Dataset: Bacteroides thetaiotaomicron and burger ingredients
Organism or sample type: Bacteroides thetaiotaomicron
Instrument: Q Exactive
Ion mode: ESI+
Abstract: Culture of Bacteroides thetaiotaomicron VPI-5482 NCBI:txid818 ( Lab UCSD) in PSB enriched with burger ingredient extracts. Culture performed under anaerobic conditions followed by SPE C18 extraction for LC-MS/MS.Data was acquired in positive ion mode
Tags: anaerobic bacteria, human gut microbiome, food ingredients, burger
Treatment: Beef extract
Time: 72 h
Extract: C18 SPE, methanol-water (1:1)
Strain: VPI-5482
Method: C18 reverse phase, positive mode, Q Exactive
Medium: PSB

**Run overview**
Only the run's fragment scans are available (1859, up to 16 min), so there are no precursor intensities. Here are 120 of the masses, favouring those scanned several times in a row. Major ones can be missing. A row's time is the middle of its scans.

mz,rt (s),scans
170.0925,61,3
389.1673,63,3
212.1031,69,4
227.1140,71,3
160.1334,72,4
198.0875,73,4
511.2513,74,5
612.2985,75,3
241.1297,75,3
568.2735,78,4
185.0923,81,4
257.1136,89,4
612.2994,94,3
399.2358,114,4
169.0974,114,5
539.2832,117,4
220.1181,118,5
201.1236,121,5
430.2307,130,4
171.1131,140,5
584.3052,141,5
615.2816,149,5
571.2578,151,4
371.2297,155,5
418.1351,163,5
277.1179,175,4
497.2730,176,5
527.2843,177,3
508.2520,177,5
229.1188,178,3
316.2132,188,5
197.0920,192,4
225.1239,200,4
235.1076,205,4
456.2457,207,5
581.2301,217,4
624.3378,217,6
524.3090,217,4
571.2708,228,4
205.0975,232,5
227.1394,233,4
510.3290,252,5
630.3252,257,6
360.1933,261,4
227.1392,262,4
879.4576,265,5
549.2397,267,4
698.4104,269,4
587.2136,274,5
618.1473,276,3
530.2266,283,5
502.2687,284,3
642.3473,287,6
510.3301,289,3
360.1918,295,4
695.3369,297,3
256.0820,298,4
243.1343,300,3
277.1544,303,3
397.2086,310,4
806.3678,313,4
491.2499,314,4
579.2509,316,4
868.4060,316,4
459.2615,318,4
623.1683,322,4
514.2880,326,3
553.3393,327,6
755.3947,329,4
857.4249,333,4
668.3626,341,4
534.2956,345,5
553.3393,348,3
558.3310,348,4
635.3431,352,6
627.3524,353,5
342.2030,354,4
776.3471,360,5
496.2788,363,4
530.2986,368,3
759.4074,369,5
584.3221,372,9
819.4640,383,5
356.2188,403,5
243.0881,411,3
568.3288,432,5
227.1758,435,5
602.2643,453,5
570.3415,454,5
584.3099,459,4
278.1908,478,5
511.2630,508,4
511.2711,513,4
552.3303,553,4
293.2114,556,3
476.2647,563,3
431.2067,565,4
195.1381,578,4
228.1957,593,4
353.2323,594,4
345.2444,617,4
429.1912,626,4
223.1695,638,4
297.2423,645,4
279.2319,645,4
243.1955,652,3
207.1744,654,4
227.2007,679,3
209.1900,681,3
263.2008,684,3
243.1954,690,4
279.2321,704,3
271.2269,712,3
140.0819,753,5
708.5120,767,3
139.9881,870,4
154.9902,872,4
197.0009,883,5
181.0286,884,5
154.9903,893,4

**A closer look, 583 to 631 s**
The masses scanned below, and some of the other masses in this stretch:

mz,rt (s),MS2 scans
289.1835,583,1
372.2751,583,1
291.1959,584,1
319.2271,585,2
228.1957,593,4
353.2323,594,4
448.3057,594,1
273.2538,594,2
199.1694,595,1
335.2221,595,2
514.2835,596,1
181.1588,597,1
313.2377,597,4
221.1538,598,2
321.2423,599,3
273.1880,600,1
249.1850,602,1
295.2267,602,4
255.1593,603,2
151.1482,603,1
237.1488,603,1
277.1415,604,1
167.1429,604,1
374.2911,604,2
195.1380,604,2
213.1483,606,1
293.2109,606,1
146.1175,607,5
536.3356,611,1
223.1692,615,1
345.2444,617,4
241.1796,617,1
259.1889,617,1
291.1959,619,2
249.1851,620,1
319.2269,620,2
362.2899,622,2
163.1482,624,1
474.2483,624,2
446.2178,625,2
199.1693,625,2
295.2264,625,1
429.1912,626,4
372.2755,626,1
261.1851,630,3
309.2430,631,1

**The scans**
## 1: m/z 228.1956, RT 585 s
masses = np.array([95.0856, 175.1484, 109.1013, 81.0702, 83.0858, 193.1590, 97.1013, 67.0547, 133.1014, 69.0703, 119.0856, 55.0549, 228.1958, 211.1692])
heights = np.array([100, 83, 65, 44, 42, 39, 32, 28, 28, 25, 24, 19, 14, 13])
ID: Composition C13H26NO2+; not identified further. Class: Fatty Acyls.
Peaks: 55.0549 = C4H7+ loss of C9H19NO2 | 67.0547 = C5H7+ loss of C8H19NO2 | 69.0703 = C5H9+ loss of C8H17NO2 | 81.0702 = C6H9+ loss of C7H17NO2 | 83.0858 = C6H11+ loss of C7H15NO2 | 95.0856 = C7H11+ loss of C6H15NO2 | 97.1013 = C7H13+ loss of C6H13NO2 | 109.1013 = C8H13+ loss of C5H13NO2 | 119.0856 = C9H11+ | 133.1014 = C10H13+ | 175.1484 = C13H19+ loss of 2 H2O + NH3 | 193.1590 = C13H21O+ loss of H2O + NH3 | 211.1692 = C13H23O2+ loss of NH3 | 228.1958 = C13H26NO2+ precursor

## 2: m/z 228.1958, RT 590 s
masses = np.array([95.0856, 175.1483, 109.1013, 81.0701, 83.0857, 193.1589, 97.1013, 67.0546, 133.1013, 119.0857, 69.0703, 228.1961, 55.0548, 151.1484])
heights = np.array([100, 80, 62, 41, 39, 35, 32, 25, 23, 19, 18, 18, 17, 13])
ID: Composition C13H26NO2+; not identified further. Class: Fatty Acyls.
Peaks: 55.0548 = C4H7+ loss of C9H19NO2 | 67.0546 = C5H7+ loss of C8H19NO2 | 69.0703 = C5H9+ loss of C8H17NO2 | 81.0701 = C6H9+ loss of C7H17NO2 | 83.0857 = C6H11+ loss of C7H15NO2 | 95.0856 = C7H11+ loss of C6H15NO2 | 97.1013 = C7H13+ loss of C6H13NO2 | 109.1013 = C8H13+ loss of C5H13NO2 | 119.0857 = C9H11+ | 133.1013 = C10H13+ | 151.1484 = C11H19+ loss of C2H7NO2 | 175.1483 = C13H19+ loss of 2 H2O + NH3 | 193.1589 = C13H21O+ loss of H2O + NH3 | 228.1961 = C13H26NO2+ precursor

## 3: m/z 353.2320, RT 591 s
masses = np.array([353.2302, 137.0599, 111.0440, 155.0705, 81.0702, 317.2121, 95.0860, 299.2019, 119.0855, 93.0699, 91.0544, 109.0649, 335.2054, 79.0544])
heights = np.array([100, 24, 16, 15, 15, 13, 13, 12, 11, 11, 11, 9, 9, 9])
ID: Mass differences fit 2 H2O to 317.2121. Formula candidates: C20H33O5+, score 0.81. If C20H33O5+: peaks explained: 317.2121 C20H29O3+, 299.2019 C20H27O2+, 155.0705 C8H11O3+, 137.0599 C8H9O2+, 119.0855 C9H11+, 111.0440 C6H7O2+, 109.0649 C7H9O+, 95.0860 C7H11+, 93.0699 C7H9+, 91.0544 C7H7+, 81.0702 C6H9+, 79.0544 C6H7+. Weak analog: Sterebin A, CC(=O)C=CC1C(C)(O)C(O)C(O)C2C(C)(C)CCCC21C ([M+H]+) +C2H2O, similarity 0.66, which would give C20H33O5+.

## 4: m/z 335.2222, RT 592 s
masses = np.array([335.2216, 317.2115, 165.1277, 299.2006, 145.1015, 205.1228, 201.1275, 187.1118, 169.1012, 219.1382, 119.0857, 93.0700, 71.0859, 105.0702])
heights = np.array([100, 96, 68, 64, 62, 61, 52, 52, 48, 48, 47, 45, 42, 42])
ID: Composition C20H31O4+; not identified further.
Possible structures for C20H32O5 [M+H-H2O]+ (probability): CCCCCC(O)C1CC(C=CC=CCC=CCCCC(=O)O)OO1: 0.06 | 15-keto-PGF2alpha (LMFA03010026), CCCCCC(=O)C=CC1C(O)CC(O)C1CC=CCCCC(=O)O: 0.04 | other: 0.90
Peaks: 71.0859 = C5H11+ | 93.0700 = C7H9+ | 105.0702 = C8H9+ | 119.0857 = C9H11+ | 145.1015 = C11H13+ loss of C9H18O4 | 165.1277 = C11H17O+ loss of C9H14O3 | 169.1012 = C13H13+ | 187.1118 = C13H15O+ loss of C7H16O3 | 201.1275 = C14H17O+ loss of C6H14O3 | 205.1228 = C13H17O2+ loss of C7H14O2 | 219.1382 = C14H19O2+ loss of C6H12O2 | 299.2006 = C20H27O2+ loss of 2 H2O | 317.2115 = C20H29O3+ loss of H2O | 335.2216 = C20H31O4+ precursor

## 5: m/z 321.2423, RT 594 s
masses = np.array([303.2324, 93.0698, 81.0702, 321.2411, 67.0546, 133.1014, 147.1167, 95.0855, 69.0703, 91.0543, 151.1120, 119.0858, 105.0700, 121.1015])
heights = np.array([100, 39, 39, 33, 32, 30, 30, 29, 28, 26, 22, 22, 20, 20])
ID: Likely formula C20H32O3 ([M+H]+, ion C20H33O3+).
Peaks: 67.0546 = C5H7+ | 69.0703 = C5H9+ | 81.0702 = C6H9+ | 91.0543 = C7H7+ | 93.0698 = C7H9+ | 95.0855 = C7H11+ | 105.0700 = C8H9+ | 119.0858 = C9H11+ | 121.1015 = C9H13+ | 133.1014 = C10H13+ loss of C10H20O3 | 147.1167 = C11H15+ loss of C9H18O3 | 151.1120 = C10H15O+ loss of C10H18O2 | 303.2324 = C20H31O2+ loss of H2O | 321.2411 = C20H33O3+ precursor

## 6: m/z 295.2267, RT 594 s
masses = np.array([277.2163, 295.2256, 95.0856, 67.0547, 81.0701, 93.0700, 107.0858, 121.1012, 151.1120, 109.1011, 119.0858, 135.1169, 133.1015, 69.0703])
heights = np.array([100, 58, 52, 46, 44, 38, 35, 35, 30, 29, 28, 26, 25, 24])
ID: Composition C18H31O3+; not identified further.
Peaks: 67.0547 = C5H7+ | 69.0703 = C5H9+ | 81.0701 = C6H9+ | 93.0700 = C7H9+ | 95.0856 = C7H11+ | 107.0858 = C8H11+ loss of C10H20O3 | 109.1011 = C8H13+ loss of C10H18O3 | 119.0858 = C9H11+ loss of C9H20O3 | 121.1012 = C9H13+ loss of C9H18O3 | 133.1015 = C10H13+ loss of C8H18O3 | 135.1169 = C10H15+ loss of C8H16O3 | 151.1120 = C10H15O+ loss of C8H16O2 | 277.2163 = C18H29O2+ loss of H2O | 295.2256 = C18H31O3+ precursor

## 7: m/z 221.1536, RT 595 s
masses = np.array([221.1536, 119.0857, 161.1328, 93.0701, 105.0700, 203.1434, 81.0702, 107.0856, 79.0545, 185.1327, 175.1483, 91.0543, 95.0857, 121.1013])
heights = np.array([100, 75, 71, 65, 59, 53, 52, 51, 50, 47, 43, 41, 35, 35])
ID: Composition C14H21O2+; not identified further.
Peaks: 79.0545 = C6H7+ loss of C8H14O2 | 81.0702 = C6H9+ loss of C8H12O2 | 91.0543 = C7H7+ loss of C7H14O2 | 93.0701 = C7H9+ loss of C7H12O2 | 95.0857 = C7H11+ loss of C7H10O2 | 105.0700 = C8H9+ loss of C6H12O2 | 107.0856 = C8H11+ loss of C6H10O2 | 119.0857 = C9H11+ loss of C5H10O2 | 121.1013 = C9H13+ loss of C5H8O2 | 161.1328 = C12H17+ loss of C2H4O2 | 175.1483 = C13H19+ loss of CH2O2 | 185.1327 = C14H17+ loss of 2 H2O | 203.1434 = C14H19O+ loss of H2O | 221.1536 = C14H21O2+ precursor

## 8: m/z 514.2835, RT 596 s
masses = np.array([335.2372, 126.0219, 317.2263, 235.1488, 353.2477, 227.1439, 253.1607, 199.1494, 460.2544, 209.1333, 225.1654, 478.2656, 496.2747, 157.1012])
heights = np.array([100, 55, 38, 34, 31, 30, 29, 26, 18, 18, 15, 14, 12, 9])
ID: [M+H]+ of C26H43NO7S; best candidate, uncertain: 7-oxo-taurodeoxycholate, CC(CCC(=O)NCCS(=O)(=O)O)C1CCC2C3C(=O)CC4CC(O)CCC4(C)C3CC(O)C12C. Class: Steroids and steroid derivatives.
Possible structures for C26H43NO7S [M+H]+ (probability): 7-oxo-taurodeoxycholate, CC(CCC(=O)NCCS(=O)(=O)O)C1CCC2C3C(=O)CC4CC(O)CCC4(C)C3CC(O)C12C: 0.53 | other: 0.47
Peaks: 126.0219 = C2H8NO3S+ | 157.1012 = C12H13+ | 199.1494 = C15H19+ | 209.1333 = C16H17+ | 227.1439 = C16H19O+ | 235.1488 = C18H19+ | 317.2263 = C24H29+ | 335.2372 = C24H31O+ | 353.2477 = C24H33O2+ | 460.2544 = C26H38NO4S+ loss of 3 H2O | 496.2747 = C26H42NO6S+ loss of H2O

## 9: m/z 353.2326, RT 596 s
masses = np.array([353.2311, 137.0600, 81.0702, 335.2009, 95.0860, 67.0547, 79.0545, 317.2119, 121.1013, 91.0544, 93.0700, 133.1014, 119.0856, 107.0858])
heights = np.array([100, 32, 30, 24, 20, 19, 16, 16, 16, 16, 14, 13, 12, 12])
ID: Composition C20H33O5+; not identified further.
Possible structures (probability): 6-keto-PGF1a, CCCCCC(O)C=CC1C(O)CC(O)C1CC(=O)CCCCC(=O)O as [M+H-H2O]+: 0.08 | 15-keto Prostaglandin E1, CCCCCC(=O)C=CC1C(O)CC(=O)C1CCCCCCC(=O)O as [M+H]+: 0.06 | CCCCCC=CCC(O)C=CC(O)C1CC(O)C(CCCC(=O)O)O1 as [M+H-H2O]+: 0.04 | other: 0.82
Peaks: 67.0547 = C5H7+ | 79.0545 = C6H7+ | 81.0702 = C6H9+ | 91.0544 = C7H7+ | 93.0700 = C7H9+ | 95.0860 = C7H11+ | 107.0858 = C8H11+ | 119.0856 = C9H11+ | 121.1013 = C9H13+ | 133.1014 = C10H13+ | 137.0600 = C8H9O2+ | 317.2119 = C20H29O3+ loss of 2 H2O | 353.2311 = C20H33O5+ precursor

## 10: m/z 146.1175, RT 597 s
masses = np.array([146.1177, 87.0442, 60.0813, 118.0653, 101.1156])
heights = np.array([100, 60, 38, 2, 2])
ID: Composition C7H16NO2+; not identified further.
Peaks: 60.0813 = C3H10N+ loss of C4H6O2 | 87.0442 = C4H7O2+ loss of C3H9N | 146.1177 = C7H16NO2+ precursor

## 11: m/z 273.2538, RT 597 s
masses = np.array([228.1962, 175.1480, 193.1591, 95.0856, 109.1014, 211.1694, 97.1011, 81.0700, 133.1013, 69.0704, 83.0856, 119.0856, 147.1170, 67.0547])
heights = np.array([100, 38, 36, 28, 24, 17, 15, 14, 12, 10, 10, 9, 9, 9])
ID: Mass differences fit C2H7N to 228.1962. By mass alone: 109.1014 C8H13+, 97.1011 C7H13+, 95.0856 C7H11+, 83.0856 C6H11+, 81.0700 C6H9+, 69.0704 C5H9+, 67.0547 C5H7+. Formula candidates: C15H33N2O2+, score 0.26.

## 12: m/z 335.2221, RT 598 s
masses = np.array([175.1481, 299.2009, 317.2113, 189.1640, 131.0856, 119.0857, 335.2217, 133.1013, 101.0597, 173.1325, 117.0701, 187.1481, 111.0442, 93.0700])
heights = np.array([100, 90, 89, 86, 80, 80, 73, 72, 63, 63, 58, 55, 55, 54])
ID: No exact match. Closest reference: FA 20:4;O ([M+H-H2O]+ 303.2319), shifted by +31.9898 (+O2). Ion formula C20H31O4+. Treat the relationship as a lead only.
Peaks: 93.0700 = C7H9+ | 101.0597 = C5H9O2+ | 111.0442 = C6H7O2+ | 117.0701 = C9H9+ | 119.0857 = C9H11+ | 131.0856 = C10H11+ | 133.1013 = C10H13+ | 173.1325 = C13H17+ loss of C7H14O4 | 175.1481 = C13H19+ loss of C7H12O4 | 187.1481 = C14H19+ loss of C6H12O4 | 189.1640 = C14H21+ loss of C6H10O4 | 299.2009 = C20H27O2+ loss of 2 H2O | 317.2113 = C20H29O3+ loss of H2O | 335.2217 = C20H31O4+ precursor

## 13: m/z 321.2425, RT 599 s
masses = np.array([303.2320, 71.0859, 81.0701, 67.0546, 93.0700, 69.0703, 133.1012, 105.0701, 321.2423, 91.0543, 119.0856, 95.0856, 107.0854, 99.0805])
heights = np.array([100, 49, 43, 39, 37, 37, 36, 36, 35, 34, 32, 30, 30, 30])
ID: Composition C20H33O3+; not identified further.
Peaks: 67.0546 = C5H7+ | 69.0703 = C5H9+ | 71.0859 = C5H11+ | 81.0701 = C6H9+ | 91.0543 = C7H7+ | 93.0700 = C7H9+ | 95.0856 = C7H11+ | 99.0805 = C6H11O+ | 105.0701 = C8H9+ | 107.0854 = C8H11+ | 119.0856 = C9H11+ | 133.1012 = C10H13+ loss of C10H20O3 | 303.2320 = C20H31O2+ loss of H2O | 321.2423 = C20H33O3+ precursor

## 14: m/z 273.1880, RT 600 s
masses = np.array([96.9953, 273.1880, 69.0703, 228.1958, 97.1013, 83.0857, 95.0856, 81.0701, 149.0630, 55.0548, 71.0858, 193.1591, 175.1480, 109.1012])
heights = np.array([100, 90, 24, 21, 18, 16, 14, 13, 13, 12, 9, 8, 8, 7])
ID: By mass alone: 109.1012 C8H13+, 97.1013 C7H13+, 95.0856 C7H11+, 83.0857 C6H11+, 81.0701 C6H9+, 71.0858 C5H11+, 69.0703 C5H9+, 55.0548 C4H7+.

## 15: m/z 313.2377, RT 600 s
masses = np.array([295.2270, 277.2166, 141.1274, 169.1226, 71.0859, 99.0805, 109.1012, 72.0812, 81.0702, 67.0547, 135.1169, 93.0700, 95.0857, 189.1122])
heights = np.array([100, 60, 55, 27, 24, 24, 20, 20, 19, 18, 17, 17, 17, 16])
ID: Composition C18H33O4+; not identified further.
Peaks: 67.0547 = C5H7+ | 71.0859 = C5H11+ | 81.0702 = C6H9+ | 93.0700 = C7H9+ | 95.0857 = C7H11+ | 99.0805 = C6H11O+ | 109.1012 = C8H13+ | 135.1169 = C10H15+ loss of C8H18O4 | 141.1274 = C9H17O+ loss of C9H16O3 | 169.1226 = C10H17O2+ loss of C8H16O2 | 189.1122 = C9H17O4+ loss of C9H16 | 277.2166 = C18H29O2+ loss of 2 H2O | 295.2270 = C18H31O3+ loss of H2O

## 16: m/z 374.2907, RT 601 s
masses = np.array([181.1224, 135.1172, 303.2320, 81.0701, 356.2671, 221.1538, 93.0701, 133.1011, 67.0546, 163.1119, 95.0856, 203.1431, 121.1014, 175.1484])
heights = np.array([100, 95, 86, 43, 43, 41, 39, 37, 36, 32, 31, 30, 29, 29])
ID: Likely formula C20H36O5 ([M+NH4]+, ion C20H40NO5+).
Peaks: 67.0546 = C5H7+ | 81.0701 = C6H9+ | 93.0701 = C7H9+ | 95.0856 = C7H11+ | 121.1014 = C9H13+ | 133.1011 = C10H13+ | 135.1172 = C10H15+ | 163.1119 = C11H15O+ | 175.1484 = C13H19+ | 181.1224 = C11H17O2+ | 203.1431 = C14H19O+ | 303.2320 = C20H31O2+

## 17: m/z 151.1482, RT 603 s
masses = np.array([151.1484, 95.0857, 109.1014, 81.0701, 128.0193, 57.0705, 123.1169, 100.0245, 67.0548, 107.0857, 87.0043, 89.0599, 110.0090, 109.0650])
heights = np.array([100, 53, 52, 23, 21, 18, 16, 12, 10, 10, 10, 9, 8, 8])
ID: Composition C11H19+; not identified further.
Peaks: 57.0705 = C4H9+ loss of C7H10 | 67.0548 = C5H7+ loss of C6H12 | 81.0701 = C6H9+ loss of C5H10 | 95.0857 = C7H11+ loss of C4H8 | 107.0857 = C8H11+ loss of C3H8 | 109.1014 = C8H13+ loss of C3H6 | 123.1169 = C9H15+ loss of C2H4 | 151.1484 = C11H19+ precursor

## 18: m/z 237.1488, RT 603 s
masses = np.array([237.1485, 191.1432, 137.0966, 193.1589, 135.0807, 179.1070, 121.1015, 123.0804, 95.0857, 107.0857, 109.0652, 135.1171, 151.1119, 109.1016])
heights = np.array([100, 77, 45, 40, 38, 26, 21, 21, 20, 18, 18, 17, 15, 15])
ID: Composition C14H21O3+; not identified further.
Peaks: 95.0857 = C7H11+ loss of C7H10O3 | 107.0857 = C8H11+ loss of C6H10O3 | 109.0652 = C7H9O+ loss of C7H12O2 | 109.1016 = C8H13+ loss of C6H8O3 | 121.1015 = C9H13+ loss of C5H8O3 | 123.0804 = C8H11O+ loss of C6H10O2 | 135.0807 = C9H11O+ loss of C5H10O2 | 135.1171 = C10H15+ loss of C4H6O3 | 137.0966 = C9H13O+ loss of C5H8O2 | 151.1119 = C10H15O+ loss of C4H6O2 | 179.1070 = C11H15O2+ loss of C3H6O | 191.1432 = C13H19O+ loss of CH2O2 | 193.1589 = C13H21O+ loss of CO2 | 237.1485 = C14H21O3+ precursor

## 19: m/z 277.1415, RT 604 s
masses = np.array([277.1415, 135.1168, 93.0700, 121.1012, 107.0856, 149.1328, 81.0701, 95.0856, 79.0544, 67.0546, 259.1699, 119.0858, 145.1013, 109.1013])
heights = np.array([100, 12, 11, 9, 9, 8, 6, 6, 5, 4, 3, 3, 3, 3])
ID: Likely formula C14H22O4 ([M+Na]+, ion C14H22NaO4+).
Peaks: 67.0546 = C5H7+ | 79.0544 = C6H7+ loss of C8H15NaO4 | 81.0701 = C6H9+ loss of C8H13NaO4 | 93.0700 = C7H9+ loss of C7H13NaO4 | 95.0856 = C7H11+ loss of C7H11NaO4 | 107.0856 = C8H11+ loss of C6H11NaO4 | 109.1013 = C8H13+ loss of C6H9NaO4 | 119.0858 = C9H11+ loss of C5H11NaO4 | 121.1012 = C9H13+ loss of C5H9NaO4 | 135.1168 = C10H15+ loss of C4H7NaO4 | 145.1013 = C11H13+ | 149.1328 = C11H17+ loss of C3H5NaO4 | 277.1415 = C14H22NaO4+ precursor

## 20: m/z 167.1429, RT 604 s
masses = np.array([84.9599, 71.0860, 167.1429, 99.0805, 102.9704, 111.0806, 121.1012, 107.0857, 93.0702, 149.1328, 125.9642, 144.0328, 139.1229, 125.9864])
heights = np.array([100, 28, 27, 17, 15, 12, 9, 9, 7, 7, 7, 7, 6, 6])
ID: Likely formula C11H18O ([M+H]+, ion C11H19O+).

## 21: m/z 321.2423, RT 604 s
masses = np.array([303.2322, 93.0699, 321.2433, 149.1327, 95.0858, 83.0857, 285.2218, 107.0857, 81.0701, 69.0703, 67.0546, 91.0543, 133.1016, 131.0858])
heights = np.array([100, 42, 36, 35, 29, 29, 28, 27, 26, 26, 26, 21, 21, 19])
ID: Elutes with scan 16, and the two masses fit one molecule, C20H36O5, as [M+NH4]+ there and [M+H-2H2O]+ here. So this ion is probably C20H33O3+.
Peaks: 67.0546 = C5H7+ | 69.0703 = C5H9+ | 81.0701 = C6H9+ | 83.0857 = C6H11+ | 91.0543 = C7H7+ | 93.0699 = C7H9+ | 95.0858 = C7H11+ | 107.0857 = C8H11+ | 131.0858 = C10H11+ loss of C10H22O3 | 133.1016 = C10H13+ loss of C10H20O3 | 149.1327 = C11H17+ loss of C9H16O3 | 285.2218 = C20H29O+ loss of 2 H2O | 303.2322 = C20H31O2+ loss of H2O | 321.2433 = C20H33O3+ precursor

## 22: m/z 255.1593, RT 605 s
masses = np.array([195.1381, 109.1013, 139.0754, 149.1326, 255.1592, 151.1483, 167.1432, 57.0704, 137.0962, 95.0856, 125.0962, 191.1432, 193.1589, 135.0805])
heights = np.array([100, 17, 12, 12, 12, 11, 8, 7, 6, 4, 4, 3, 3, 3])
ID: Appears at about the same time as scan 19, and the two masses fit one molecule, C14H22O4, as [M+Na]+ there and [M+H]+ here. The ion is then C14H23O4+.
Peaks: 57.0704 = C4H9+ loss of C10H14O4 | 95.0856 = C7H11+ loss of C7H12O4 | 109.1013 = C8H13+ loss of C6H10O4 | 125.0962 = C8H13O+ loss of C6H10O3 | 137.0962 = C9H13O+ loss of C5H10O3 | 139.0754 = C8H11O2+ loss of C6H12O2 | 149.1326 = C11H17+ loss of C3H6O4 | 151.1483 = C11H19+ loss of C3H4O4 | 167.1432 = C11H19O+ loss of C3H4O3 | 195.1381 = C12H19O2+ loss of C2H4O2 | 255.1592 = C14H23O4+ precursor

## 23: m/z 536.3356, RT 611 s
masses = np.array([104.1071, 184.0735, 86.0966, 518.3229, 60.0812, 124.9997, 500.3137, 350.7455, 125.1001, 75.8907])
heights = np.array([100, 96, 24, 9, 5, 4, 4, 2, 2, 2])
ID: A weak lead: LPC 18:2;O, C26H50NO8P, [M+H]+.
Peaks: 60.0812 = C3H10N+ | 86.0966 = C5H12N+ | 104.1071 = C5H14NO+ | 184.0735 = C5H15NO4P+ | 518.3229 = C26H49NO7P+ loss of H2O

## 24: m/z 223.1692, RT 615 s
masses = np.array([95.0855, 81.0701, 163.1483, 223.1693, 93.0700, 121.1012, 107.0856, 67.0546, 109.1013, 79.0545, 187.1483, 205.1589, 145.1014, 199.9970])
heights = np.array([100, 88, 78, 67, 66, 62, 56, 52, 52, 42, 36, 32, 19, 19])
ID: Composition C14H23O2+; not identified further.
Peaks: 67.0546 = C5H7+ loss of C9H16O2 | 79.0545 = C6H7+ loss of C8H16O2 | 81.0701 = C6H9+ loss of C8H14O2 | 93.0700 = C7H9+ loss of C7H14O2 | 95.0855 = C7H11+ loss of C7H12O2 | 107.0856 = C8H11+ loss of C6H12O2 | 109.1013 = C8H13+ loss of C6H10O2 | 121.1012 = C9H13+ loss of C5H10O2 | 145.1014 = C11H13+ | 163.1483 = C12H19+ loss of C2H4O2 | 187.1483 = C14H19+ loss of 2 H2O | 205.1589 = C14H21O+ loss of H2O | 223.1693 = C14H23O2+ precursor

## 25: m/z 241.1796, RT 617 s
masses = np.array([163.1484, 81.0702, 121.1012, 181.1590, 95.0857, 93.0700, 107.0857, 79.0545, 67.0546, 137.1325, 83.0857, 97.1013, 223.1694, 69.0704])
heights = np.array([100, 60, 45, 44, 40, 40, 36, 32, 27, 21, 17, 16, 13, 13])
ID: Composition C14H25O3+; not identified further.
Peaks: 67.0546 = C5H7+ loss of C9H18O3 | 69.0704 = C5H9+ loss of C9H16O3 | 79.0545 = C6H7+ loss of C8H18O3 | 81.0702 = C6H9+ loss of C8H16O3 | 83.0857 = C6H11+ loss of C8H14O3 | 93.0700 = C7H9+ loss of C7H16O3 | 95.0857 = C7H11+ loss of C7H14O3 | 97.1013 = C7H13+ loss of C7H12O3 | 107.0857 = C8H11+ loss of C6H14O3 | 121.1012 = C9H13+ loss of C5H12O3 | 137.1325 = C10H17+ loss of C4H8O3 | 163.1484 = C12H19+ loss of C2H6O3 | 181.1590 = C12H21O+ loss of C2H4O2 | 223.1694 = C14H23O2+ loss of H2O

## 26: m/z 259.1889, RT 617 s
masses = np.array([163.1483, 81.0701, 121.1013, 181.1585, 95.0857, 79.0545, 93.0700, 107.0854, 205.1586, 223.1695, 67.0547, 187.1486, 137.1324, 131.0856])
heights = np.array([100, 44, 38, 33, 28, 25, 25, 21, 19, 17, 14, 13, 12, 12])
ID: Likely formula C14H26O4 ([M+H]+, ion C14H27O4+).
Possible structures for C14H26O4 [M+H]+ (probability): CCCCCCCCCC(=O)CC(O)CC(=O)O (in silico): 0.17 | other: 0.83
Peaks: 67.0547 = C5H7+ loss of C9H20O4 | 79.0545 = C6H7+ | 81.0701 = C6H9+ loss of C8H18O4 | 93.0700 = C7H9+ | 95.0857 = C7H11+ loss of C7H16O4 | 107.0854 = C8H11+ | 121.1013 = C9H13+ | 131.0856 = C10H11+ | 137.1324 = C10H17+ loss of C4H10O4 | 163.1483 = C12H19+ | 181.1585 = C12H21O+ loss of C2H6O3 | 187.1486 = C14H19+ | 205.1586 = C14H21O+ loss of 3 H2O | 223.1695 = C14H23O2+ loss of 2 H2O

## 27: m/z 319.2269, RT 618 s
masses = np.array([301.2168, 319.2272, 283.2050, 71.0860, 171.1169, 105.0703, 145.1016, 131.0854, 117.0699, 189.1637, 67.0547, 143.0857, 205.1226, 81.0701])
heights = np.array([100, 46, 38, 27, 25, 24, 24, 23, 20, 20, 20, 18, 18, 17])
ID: Composition C20H31O3+; not identified further.
Peaks: 67.0547 = C5H7+ | 71.0860 = C5H11+ | 81.0701 = C6H9+ | 105.0703 = C8H9+ | 117.0699 = C9H9+ | 131.0854 = C10H11+ loss of C10H20O3 | 143.0857 = C11H11+ loss of C9H20O3 | 145.1016 = C11H13+ loss of C9H18O3 | 171.1169 = C13H15+ loss of C7H16O3 | 189.1637 = C14H21+ loss of C6H10O3 | 205.1226 = C13H17O2+ loss of C7H14O | 283.2050 = C20H27O+ loss of 2 H2O | 301.2168 = C20H29O2+ loss of H2O | 319.2272 = C20H31O3+ precursor

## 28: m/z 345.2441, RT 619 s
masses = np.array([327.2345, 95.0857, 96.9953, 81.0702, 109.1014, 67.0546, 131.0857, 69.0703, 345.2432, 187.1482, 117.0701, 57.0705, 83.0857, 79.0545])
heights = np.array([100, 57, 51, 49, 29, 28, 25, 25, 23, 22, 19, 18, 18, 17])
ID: Best ion formula, uncertain: C22H33O3+.
Peaks: 57.0705 = C4H9+ | 67.0546 = C5H7+ | 69.0703 = C5H9+ | 79.0545 = C6H7+ | 81.0702 = C6H9+ | 83.0857 = C6H11+ | 95.0857 = C7H11+ | 109.1014 = C8H13+ | 117.0701 = C9H9+ | 131.0857 = C10H11+ | 187.1482 = C14H19+ loss of C8H14O3 | 345.2432 = C22H33O3+ precursor

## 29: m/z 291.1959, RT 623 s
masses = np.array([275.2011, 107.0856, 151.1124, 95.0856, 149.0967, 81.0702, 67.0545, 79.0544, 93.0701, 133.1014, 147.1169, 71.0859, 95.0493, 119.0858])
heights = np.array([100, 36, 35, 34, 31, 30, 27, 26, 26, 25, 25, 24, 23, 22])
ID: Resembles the [M+H-2H2O]+ spectrum of FA 18:2;O3 (m/z 293.2111); the precursor differs by -H2. That gives C18H27O3+. The scaffold is a hypothesis.
Peaks: 67.0545 = C5H7+ | 79.0544 = C6H7+ | 81.0702 = C6H9+ | 93.0701 = C7H9+ loss of C11H18O3 | 95.0493 = C6H7O+ loss of C12H20O2 | 95.0856 = C7H11+ loss of C11H16O3 | 107.0856 = C8H11+ loss of C10H16O3 | 119.0858 = C9H11+ loss of C9H16O3 | 133.1014 = C10H13+ loss of C8H14O3 | 147.1169 = C11H15+ loss of C7H12O3 | 149.0967 = C10H13O+ loss of C8H14O2 | 151.1124 = C10H15O+ loss of C8H12O2

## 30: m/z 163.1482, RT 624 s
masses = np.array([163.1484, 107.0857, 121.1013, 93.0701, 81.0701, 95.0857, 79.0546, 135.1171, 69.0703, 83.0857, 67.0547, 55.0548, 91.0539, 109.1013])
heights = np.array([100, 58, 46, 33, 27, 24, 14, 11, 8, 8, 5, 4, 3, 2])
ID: Composition C12H19+; not identified further.
Peaks: 55.0548 = C4H7+ loss of C8H12 | 67.0547 = C5H7+ loss of C7H12 | 69.0703 = C5H9+ loss of C7H10 | 79.0546 = C6H7+ loss of C6H12 | 81.0701 = C6H9+ loss of C6H10 | 83.0857 = C6H11+ loss of C6H8 | 91.0539 = C7H7+ loss of C5H12 | 93.0701 = C7H9+ loss of C5H10 | 95.0857 = C7H11+ loss of C5H8 | 107.0857 = C8H11+ loss of C4H8 | 121.1013 = C9H13+ loss of C3H6 | 135.1171 = C10H15+ loss of C2H4 | 163.1484 = C12H19+ precursor

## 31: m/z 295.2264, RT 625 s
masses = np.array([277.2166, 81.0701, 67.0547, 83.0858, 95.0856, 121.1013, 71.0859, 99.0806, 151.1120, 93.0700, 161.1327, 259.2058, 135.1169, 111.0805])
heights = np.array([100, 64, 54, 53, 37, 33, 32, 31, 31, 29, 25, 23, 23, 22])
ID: Likely formula C18H30O3 ([M+H]+, ion C18H31O3+). Class: Fatty Acyls.
Peaks: 67.0547 = C5H7+ | 71.0859 = C5H11+ | 81.0701 = C6H9+ | 83.0858 = C6H11+ | 93.0700 = C7H9+ | 95.0856 = C7H11+ | 99.0806 = C6H11O+ loss of C12H20O2 | 111.0805 = C7H11O+ loss of C11H20O2 | 121.1013 = C9H13+ loss of C9H18O3 | 135.1169 = C10H15+ loss of C8H16O3 | 151.1120 = C10H15O+ loss of C8H16O2 | 161.1327 = C12H17+ loss of C6H14O3 | 259.2058 = C18H27O+ loss of 2 H2O | 277.2166 = C18H29O2+ loss of H2O

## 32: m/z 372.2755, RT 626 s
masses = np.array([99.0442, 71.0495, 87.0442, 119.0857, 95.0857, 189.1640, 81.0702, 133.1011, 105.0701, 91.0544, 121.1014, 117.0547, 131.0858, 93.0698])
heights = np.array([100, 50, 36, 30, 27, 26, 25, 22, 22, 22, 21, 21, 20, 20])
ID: Likely formula C20H34O5 ([M+NH4]+, ion C20H38NO5+).
Peaks: 71.0495 = C4H7O+ | 81.0702 = C6H9+ | 87.0442 = C4H7O2+ | 91.0544 = C7H7+ | 93.0698 = C7H9+ | 95.0857 = C7H11+ | 99.0442 = C5H7O2+ | 105.0701 = C8H9+ | 117.0547 = C5H9O3+ | 119.0857 = C9H11+ | 121.1014 = C9H13+ | 131.0858 = C10H11+ | 133.1011 = C10H13+ | 189.1640 = C14H21+

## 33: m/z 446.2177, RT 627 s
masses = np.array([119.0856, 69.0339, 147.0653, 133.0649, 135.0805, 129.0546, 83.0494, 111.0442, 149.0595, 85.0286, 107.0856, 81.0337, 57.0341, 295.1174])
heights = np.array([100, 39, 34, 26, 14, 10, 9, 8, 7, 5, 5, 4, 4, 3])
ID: Best ion formula, uncertain: C24H32NO7+. Another ion of the same compound would help confirm this.
Peaks: 69.0339 = C4H5O+ | 83.0494 = C5H7O+ | 85.0286 = C4H5O2+ | 107.0856 = C8H11+ | 111.0442 = C6H7O2+ | 119.0856 = C9H11+ | 129.0546 = C6H9O3+ | 133.0649 = C9H9O+ | 135.0805 = C9H11O+ | 147.0653 = C6H11O4+ | 149.0595 = C9H9O2+

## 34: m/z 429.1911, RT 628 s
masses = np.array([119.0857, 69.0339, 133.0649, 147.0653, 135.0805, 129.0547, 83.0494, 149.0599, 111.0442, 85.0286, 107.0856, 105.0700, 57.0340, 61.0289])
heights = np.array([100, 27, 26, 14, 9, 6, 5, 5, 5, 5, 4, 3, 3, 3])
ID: Composition C24H29O7+; not identified further.
Peaks: 69.0339 = C4H5O+ | 83.0494 = C5H7O+ | 85.0286 = C4H5O2+ | 107.0856 = C8H11+ | 111.0442 = C6H7O2+ | 119.0857 = C9H11+ | 129.0547 = C6H9O3+ | 133.0649 = C9H9O+ | 135.0805 = C9H11O+ | 147.0653 = C6H11O4+ | 149.0599 = C9H9O2+

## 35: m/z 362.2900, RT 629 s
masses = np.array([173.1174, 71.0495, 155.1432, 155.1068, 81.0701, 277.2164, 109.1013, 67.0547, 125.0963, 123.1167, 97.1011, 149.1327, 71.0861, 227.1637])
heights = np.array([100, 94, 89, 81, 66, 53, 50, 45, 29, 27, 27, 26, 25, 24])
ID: A weak lead: FA 19:1;O3, C19H36O5, [M+NH4]+.
Peaks: 67.0547 = C5H7+ | 71.0495 = C4H7O+ | 71.0861 = C5H11+ | 81.0701 = C6H9+ | 97.1011 = C7H13+ | 109.1013 = C8H13+ | 123.1167 = C9H15+ | 125.0963 = C8H13O+ | 149.1327 = C11H17+ | 155.1068 = C9H15O2+ | 155.1432 = C10H19O+ | 173.1174 = C9H17O3+ loss of C10H23NO2 | 277.2164 = C18H29O2+

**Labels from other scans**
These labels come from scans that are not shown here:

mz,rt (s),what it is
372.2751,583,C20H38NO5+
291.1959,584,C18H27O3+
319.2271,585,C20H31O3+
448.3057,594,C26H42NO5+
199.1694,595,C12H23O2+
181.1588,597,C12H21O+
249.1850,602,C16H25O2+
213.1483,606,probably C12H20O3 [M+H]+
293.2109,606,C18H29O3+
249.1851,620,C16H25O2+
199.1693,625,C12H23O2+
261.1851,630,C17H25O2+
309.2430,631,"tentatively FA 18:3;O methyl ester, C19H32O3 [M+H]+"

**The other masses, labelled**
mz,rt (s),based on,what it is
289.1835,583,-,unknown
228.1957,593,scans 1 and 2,C13H26NO2+
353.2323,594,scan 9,C20H33O5+
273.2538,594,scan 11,unknown
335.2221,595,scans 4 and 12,C20H31O4+
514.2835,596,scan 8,"tentatively 7-oxo-taurodeoxycholate, C26H43NO7S [M+H]+"
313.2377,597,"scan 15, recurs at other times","C18H33O4+ (perhaps background, or a peak's tail)"
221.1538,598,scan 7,C14H21O2+
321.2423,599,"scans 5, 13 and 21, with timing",probably [M+H-2H2O]+ of the molecule that gives 374.2911 (C20H36O5)
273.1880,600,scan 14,unknown
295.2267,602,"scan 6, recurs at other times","C18H31O3+ (perhaps background, or a peak's tail)"
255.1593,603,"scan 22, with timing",probably [M+H]+ of the molecule that gives 277.1415 (C14H22O4)
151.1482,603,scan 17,C11H19+
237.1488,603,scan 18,C14H21O3+
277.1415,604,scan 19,probably C14H22O4 [M+Na]+
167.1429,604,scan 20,probably C11H18O [M+H]+
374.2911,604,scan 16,probably C20H36O5 [M+NH4]+
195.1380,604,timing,probably [M+H-H2O]+ of the molecule that gives 213.1483 (C12H20O3)
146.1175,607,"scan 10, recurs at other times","C7H16NO2+ (perhaps background, or a peak's tail)"
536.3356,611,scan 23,"tentatively LPC 18:2;O, C26H50NO8P [M+H]+"
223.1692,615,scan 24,C14H23O2+
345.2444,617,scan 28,tentatively C22H33O3+
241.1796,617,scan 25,C14H25O3+
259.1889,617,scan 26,probably C14H26O4 [M+H]+
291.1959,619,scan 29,C18H27O3+
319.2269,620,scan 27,C20H31O3+
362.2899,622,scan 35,"tentatively FA 19:1;O3, C19H36O5 [M+NH4]+"
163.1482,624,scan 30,C12H19+
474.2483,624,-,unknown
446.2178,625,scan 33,tentatively C24H32NO7+
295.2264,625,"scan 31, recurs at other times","probably C18H30O3 [M+H]+ (perhaps background, or a peak's tail)"
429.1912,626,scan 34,C24H29O7+
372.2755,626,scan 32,probably C20H34O5 [M+NH4]+

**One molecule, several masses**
- At 604 s, 2 masses probably come from one molecule, C14H22O4: 277.1415 [M+Na]+ and 255.1593 [M+H]+.
- At 604 s, 2 masses probably come from one molecule, C20H36O5: 374.2911 [M+NH4]+ and 321.2423 [M+H-2H2O]+.
- At 606 s, 2 masses probably come from one molecule, C12H20O3: 213.1483 [M+H]+ and 195.1380 [M+H-H2O]+.